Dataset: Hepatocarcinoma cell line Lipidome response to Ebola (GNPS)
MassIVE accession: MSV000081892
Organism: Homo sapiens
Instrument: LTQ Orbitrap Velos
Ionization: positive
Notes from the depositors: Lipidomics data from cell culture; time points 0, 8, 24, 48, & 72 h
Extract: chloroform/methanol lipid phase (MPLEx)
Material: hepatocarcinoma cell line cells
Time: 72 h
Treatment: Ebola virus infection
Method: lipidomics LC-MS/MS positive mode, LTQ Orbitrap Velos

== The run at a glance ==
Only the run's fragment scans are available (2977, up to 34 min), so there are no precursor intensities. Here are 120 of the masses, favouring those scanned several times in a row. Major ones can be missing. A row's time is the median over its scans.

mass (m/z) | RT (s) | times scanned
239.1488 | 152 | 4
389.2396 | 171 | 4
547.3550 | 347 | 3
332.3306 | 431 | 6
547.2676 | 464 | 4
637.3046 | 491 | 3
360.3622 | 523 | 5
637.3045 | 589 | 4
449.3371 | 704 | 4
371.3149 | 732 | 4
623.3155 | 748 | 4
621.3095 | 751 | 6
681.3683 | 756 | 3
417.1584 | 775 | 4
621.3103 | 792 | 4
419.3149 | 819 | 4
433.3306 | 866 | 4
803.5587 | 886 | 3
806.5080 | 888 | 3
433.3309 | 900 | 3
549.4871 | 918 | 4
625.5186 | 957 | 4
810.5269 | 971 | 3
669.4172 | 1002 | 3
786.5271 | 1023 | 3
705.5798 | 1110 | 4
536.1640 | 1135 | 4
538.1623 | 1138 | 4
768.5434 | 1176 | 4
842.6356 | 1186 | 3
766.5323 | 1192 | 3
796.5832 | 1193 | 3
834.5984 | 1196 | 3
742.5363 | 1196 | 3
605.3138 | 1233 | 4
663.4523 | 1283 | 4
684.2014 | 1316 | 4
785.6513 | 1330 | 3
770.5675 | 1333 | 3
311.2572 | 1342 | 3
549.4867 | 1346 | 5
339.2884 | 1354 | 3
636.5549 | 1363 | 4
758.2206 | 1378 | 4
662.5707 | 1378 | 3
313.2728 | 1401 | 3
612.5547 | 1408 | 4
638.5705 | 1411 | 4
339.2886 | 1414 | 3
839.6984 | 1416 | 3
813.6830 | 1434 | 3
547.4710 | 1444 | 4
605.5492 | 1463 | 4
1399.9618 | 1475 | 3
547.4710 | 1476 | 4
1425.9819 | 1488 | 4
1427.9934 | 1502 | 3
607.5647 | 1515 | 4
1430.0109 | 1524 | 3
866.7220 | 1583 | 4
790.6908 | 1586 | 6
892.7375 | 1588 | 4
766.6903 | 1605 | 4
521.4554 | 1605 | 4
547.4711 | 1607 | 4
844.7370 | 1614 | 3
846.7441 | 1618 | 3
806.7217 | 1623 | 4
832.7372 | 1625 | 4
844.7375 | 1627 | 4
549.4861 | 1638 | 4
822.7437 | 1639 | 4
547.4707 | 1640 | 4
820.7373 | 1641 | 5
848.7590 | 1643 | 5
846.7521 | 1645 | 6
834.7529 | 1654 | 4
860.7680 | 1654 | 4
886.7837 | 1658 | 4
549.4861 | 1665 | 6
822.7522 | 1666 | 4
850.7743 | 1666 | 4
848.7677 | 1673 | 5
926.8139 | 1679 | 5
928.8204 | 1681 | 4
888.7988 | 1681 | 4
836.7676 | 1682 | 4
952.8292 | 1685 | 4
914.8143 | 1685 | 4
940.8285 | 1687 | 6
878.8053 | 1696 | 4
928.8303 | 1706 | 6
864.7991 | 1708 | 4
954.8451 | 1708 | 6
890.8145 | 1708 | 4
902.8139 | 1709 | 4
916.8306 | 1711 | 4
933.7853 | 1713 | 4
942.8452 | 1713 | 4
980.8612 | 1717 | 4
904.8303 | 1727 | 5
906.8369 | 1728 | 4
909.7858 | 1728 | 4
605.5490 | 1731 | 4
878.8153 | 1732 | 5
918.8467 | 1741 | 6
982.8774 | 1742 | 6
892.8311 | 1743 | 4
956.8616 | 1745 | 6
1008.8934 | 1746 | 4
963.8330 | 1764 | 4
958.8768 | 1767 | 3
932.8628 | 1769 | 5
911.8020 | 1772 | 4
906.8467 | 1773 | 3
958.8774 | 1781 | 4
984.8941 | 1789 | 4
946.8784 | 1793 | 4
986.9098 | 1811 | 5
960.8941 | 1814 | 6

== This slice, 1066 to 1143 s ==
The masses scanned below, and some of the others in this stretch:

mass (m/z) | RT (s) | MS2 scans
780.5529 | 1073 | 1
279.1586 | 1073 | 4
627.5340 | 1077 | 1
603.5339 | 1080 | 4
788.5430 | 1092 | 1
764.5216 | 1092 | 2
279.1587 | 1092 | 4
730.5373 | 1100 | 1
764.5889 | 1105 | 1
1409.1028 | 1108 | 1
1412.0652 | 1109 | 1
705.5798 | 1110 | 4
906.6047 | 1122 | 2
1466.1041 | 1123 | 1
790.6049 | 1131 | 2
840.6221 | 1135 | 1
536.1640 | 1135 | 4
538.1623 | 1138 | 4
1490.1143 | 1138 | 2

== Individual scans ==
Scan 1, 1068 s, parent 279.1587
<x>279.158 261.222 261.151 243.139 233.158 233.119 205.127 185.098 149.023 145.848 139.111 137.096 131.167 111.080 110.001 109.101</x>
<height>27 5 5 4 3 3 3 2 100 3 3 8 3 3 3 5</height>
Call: Likely formula C16H22O4 ([M+H]+, ion C16H23O4+). A better scan would help confirm this.
Annotated peaks:
  279.158: C16H23O4+ (precursor)
  149.023: C8H5O3+
  137.096: C9H13O+
  109.101: C8H13+

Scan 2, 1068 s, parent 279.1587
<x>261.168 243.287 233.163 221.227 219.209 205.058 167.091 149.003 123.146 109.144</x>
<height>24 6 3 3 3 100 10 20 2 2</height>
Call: The ion is C16H23O4+. A better scan would help confirm this. Some main peaks are unassigned, so the spectrum may be mixed.

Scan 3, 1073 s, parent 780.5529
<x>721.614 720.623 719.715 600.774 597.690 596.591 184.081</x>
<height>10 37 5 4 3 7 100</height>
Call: Tentative composition C44H79NO8P+. A better scan would help confirm this.

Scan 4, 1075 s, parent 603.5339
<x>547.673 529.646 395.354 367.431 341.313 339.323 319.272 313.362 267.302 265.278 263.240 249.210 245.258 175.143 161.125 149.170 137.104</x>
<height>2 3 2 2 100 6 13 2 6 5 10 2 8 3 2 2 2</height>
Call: The ion is C39H71O4+. A better scan would help confirm this. Some main peaks are unassigned, so the spectrum may be mixed.

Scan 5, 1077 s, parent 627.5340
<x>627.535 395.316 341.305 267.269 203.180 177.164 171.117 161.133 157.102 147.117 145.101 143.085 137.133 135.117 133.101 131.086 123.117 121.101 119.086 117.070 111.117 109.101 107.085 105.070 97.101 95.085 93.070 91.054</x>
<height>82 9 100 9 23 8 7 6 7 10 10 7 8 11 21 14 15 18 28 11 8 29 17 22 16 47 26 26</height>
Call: Tentative composition C41H71O4+.
Annotated peaks:
  627.535: C41H71O4+ (precursor)
  395.316: C24H43O4+
  341.305: C21H41O3+
  267.269: C18H35O+
  203.180: C15H23+
  177.164: C13H21+
  171.117: C13H15+
  161.133: C12H17+
  157.102: C12H13+
  147.117: C11H15+
  145.101: C11H13+
  143.085: C11H11+
  137.133: C10H17+
  135.117: C10H15+
  133.101: C10H13+
  131.086: C10H11+
  123.117: C9H15+
  121.101: C9H13+
  119.086: C9H11+
  117.070: C9H9+
  111.117: C8H15+
  109.101: C8H13+
  107.085: C8H11+
  105.070: C8H9+
  97.101: C7H13+
  95.085: C7H11+
  93.070: C7H9+
  91.054: C7H7+

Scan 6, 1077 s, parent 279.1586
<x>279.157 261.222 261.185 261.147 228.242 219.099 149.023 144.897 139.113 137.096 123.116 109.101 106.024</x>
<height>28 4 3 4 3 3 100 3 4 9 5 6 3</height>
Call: [M+H]+ of C16H22O4; a weak lead is Dibutyl phthalate, CCCCOC(=O)c1ccccc1C(=O)OCCCC or something close to it.
Annotated peaks:
  279.157: C16H23O4+ (precursor)
  149.023: C8H5O3+
  137.096: C9H13O+
  123.116: C9H15+
  109.101: C8H13+

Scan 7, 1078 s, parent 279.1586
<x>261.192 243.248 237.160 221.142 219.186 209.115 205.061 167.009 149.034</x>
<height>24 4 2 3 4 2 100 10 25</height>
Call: The ion is C16H23O4+. A better scan would help confirm this. Some main peaks are unassigned, so the spectrum may be mixed.

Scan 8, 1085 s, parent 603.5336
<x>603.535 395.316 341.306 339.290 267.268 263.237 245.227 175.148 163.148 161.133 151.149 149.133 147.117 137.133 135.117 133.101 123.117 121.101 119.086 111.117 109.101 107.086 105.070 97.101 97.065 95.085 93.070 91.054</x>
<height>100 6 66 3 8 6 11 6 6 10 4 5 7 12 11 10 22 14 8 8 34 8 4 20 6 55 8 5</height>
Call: Likely formula C39H72O5 ([M+H-H2O]+, ion C39H71O4+).
Annotated peaks:
  603.535: C39H71O4+ (precursor)
  395.316: C24H43O4+
  341.306: C21H41O3+
  339.290: C21H39O3+
  267.268: C18H35O+
  263.237: C18H31O+
  245.227: C18H29+
  175.148: C13H19+
  163.148: C12H19+
  161.133: C12H17+
  151.149: C11H19+
  149.133: C11H17+
  147.117: C11H15+
  137.133: C10H17+
  135.117: C10H15+
  133.101: C10H13+
  123.117: C9H15+
  121.101: C9H13+
  119.086: C9H11+
  111.117: C8H15+
  109.101: C8H13+
  107.086: C8H11+
  105.070: C8H9+
  97.101: C7H13+
  97.065: C6H9O+
  95.085: C7H11+
  93.070: C7H9+
  91.054: C7H7+

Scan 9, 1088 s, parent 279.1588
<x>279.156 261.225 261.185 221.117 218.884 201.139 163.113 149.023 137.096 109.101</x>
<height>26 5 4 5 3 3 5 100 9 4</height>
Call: [M+H]+ of C16H22O4; a weak lead is Dibutyl phthalate, CCCCOC(=O)c1ccccc1C(=O)OCCCC or something close to it.
Annotated peaks:
  279.156: C16H23O4+ (precursor)
  221.117: C13H17O3+
  149.023: C8H5O3+
  137.096: C9H13O+
  109.101: C8H13+

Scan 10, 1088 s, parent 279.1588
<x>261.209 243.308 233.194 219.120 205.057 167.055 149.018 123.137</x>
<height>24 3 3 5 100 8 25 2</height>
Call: The ion is C16H23O4+. A better scan would help confirm this. Some main peaks are unassigned, so the spectrum may be mixed.

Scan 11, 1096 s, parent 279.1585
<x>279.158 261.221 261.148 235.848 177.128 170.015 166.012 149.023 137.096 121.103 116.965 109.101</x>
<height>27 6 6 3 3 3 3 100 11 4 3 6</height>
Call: Likely formula C16H22O4 ([M+H]+, ion C16H23O4+).
Annotated peaks:
  279.158: C16H23O4+ (precursor)
  261.148: C16H21O3+
  149.023: C8H5O3+
  137.096: C9H13O+
  109.101: C8H13+

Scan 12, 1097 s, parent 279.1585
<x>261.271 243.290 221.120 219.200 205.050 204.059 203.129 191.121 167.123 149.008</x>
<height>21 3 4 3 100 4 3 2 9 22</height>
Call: The ion is C16H23O4+. A better scan would help confirm this. Some main peaks are unassigned, so the spectrum may be mixed.

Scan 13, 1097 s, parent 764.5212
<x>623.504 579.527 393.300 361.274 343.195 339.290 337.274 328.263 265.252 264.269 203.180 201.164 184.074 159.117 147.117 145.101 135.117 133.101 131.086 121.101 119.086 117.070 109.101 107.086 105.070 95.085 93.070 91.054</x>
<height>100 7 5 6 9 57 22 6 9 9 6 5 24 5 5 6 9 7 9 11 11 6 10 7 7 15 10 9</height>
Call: The ion is C43H75NO8P+. Likely class: Glycerophospholipids.
Annotated peaks:
  623.504: C41H67O4+
  393.300: C24H41O4+
  361.274: C23H37O3+
  339.290: C21H39O3+
  337.274: C21H37O3+
  328.263: C22H34NO+
  265.252: C18H33O+
  264.269: C18H34N+
  203.180: C15H23+
  201.164: C15H21+
  184.074: C5H15NO4P+
  159.117: C12H15+
  147.117: C11H15+
  145.101: C11H13+
  135.117: C10H15+
  133.101: C10H13+
  131.086: C10H11+
  121.101: C9H13+
  119.086: C9H11+
  117.070: C9H9+
  109.101: C8H13+
  107.086: C8H11+
  105.070: C8H9+
  95.085: C7H11+
  93.070: C7H9+
  91.054: C7H7+

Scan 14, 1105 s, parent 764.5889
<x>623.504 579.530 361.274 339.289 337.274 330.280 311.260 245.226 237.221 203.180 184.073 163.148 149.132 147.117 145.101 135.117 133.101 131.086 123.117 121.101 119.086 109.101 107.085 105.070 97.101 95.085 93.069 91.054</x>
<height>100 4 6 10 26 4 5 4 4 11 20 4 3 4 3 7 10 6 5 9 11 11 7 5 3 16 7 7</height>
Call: Fragments with one fitting formula: 135.117 C10H15+, 133.101 C10H13+, 131.086 C10H11+, 123.117 C9H15+, 121.101 C9H13+, 119.086 C9H11+, 109.101 C8H13+, 107.085 C8H11+, 105.070 C8H9+, 95.085 C7H11+, 93.069 C7H9+, 91.054 C7H7+. No formula scored well. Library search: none.

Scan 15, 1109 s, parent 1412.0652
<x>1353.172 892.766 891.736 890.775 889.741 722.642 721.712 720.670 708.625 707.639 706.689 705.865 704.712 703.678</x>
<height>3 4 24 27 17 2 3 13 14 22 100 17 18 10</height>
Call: The ion is C76H153N2O16P2+. This ion alone may not settle the call. Some main peaks are unassigned, so the spectrum may be mixed.

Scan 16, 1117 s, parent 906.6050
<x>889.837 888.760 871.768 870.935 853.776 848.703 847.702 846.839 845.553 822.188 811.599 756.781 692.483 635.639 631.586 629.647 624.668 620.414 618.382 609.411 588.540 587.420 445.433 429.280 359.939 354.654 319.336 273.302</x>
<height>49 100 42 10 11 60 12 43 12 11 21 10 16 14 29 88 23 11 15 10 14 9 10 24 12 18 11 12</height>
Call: Tentative composition C47H89NO13P+. A better scan would help confirm this. Some main peaks are unassigned, so the spectrum may be mixed.

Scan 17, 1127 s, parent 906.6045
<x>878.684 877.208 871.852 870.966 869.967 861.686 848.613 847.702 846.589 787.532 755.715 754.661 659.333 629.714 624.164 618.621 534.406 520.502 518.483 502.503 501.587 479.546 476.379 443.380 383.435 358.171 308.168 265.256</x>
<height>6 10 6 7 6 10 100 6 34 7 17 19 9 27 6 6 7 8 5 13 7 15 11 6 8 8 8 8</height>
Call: Probably PI 38:3, C47H85O13P, as [M+NH4]+.

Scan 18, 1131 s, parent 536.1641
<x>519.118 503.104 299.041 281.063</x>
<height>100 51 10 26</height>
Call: Likely siloxane background ion. A better scan would help confirm this.

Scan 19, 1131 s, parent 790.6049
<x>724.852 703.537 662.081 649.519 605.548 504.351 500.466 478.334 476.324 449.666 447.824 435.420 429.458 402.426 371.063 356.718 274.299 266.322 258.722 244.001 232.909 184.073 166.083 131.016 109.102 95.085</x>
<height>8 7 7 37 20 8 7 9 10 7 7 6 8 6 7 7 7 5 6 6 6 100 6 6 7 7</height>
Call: Fragments with one fitting formula: 109.102 C8H13+, 95.085 C7H11+. No formula scored well. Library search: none.

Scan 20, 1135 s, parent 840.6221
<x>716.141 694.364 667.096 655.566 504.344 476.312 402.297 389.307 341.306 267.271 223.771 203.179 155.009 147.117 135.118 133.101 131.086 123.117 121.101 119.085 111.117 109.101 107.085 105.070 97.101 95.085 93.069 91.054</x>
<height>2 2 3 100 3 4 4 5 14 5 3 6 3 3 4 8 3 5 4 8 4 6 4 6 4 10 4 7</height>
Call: Fragments with one fitting formula: 133.101 C10H13+, 119.085 C9H11+, 109.101 C8H13+, 105.070 C8H9+, 95.085 C7H11+, 91.054 C7H7+. No formula scored well. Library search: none.

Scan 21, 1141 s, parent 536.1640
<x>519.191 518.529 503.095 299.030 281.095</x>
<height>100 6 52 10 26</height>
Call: Likely siloxane background ion. A better scan would help confirm this.

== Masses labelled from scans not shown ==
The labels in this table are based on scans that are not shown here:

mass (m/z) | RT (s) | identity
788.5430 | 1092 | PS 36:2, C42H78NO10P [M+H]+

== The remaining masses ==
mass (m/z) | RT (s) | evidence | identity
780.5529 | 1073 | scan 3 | tentatively C44H79NO8P+
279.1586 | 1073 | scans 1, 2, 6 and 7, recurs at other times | tentatively Dibutyl phthalate or an isomer, C16H22O4 [M+H]+, usually a lab contaminant (perhaps background, or a peak's tail)
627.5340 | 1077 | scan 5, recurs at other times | tentatively C41H71O4+ (perhaps background, or a peak's tail)
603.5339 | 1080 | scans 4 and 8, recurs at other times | probably C39H72O5 [M+H-H2O]+ (perhaps background, or a peak's tail)
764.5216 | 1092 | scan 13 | C43H75NO8P+
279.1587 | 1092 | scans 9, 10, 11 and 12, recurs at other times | tentatively Dibutyl phthalate or an isomer, C16H22O4 [M+H]+, usually a lab contaminant (perhaps background, or a peak's tail)
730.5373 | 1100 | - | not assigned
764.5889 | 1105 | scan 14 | not assigned
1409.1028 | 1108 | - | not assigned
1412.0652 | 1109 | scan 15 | probably C76H153N2O16P2+ (the spectrum may be mixed)
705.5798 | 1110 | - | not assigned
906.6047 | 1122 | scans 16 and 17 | likely PI 38:3, C47H85O13P [M+NH4]+
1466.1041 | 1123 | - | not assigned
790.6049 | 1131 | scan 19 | not assigned
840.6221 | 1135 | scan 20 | not assigned
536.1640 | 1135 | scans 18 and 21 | probably a siloxane background ion
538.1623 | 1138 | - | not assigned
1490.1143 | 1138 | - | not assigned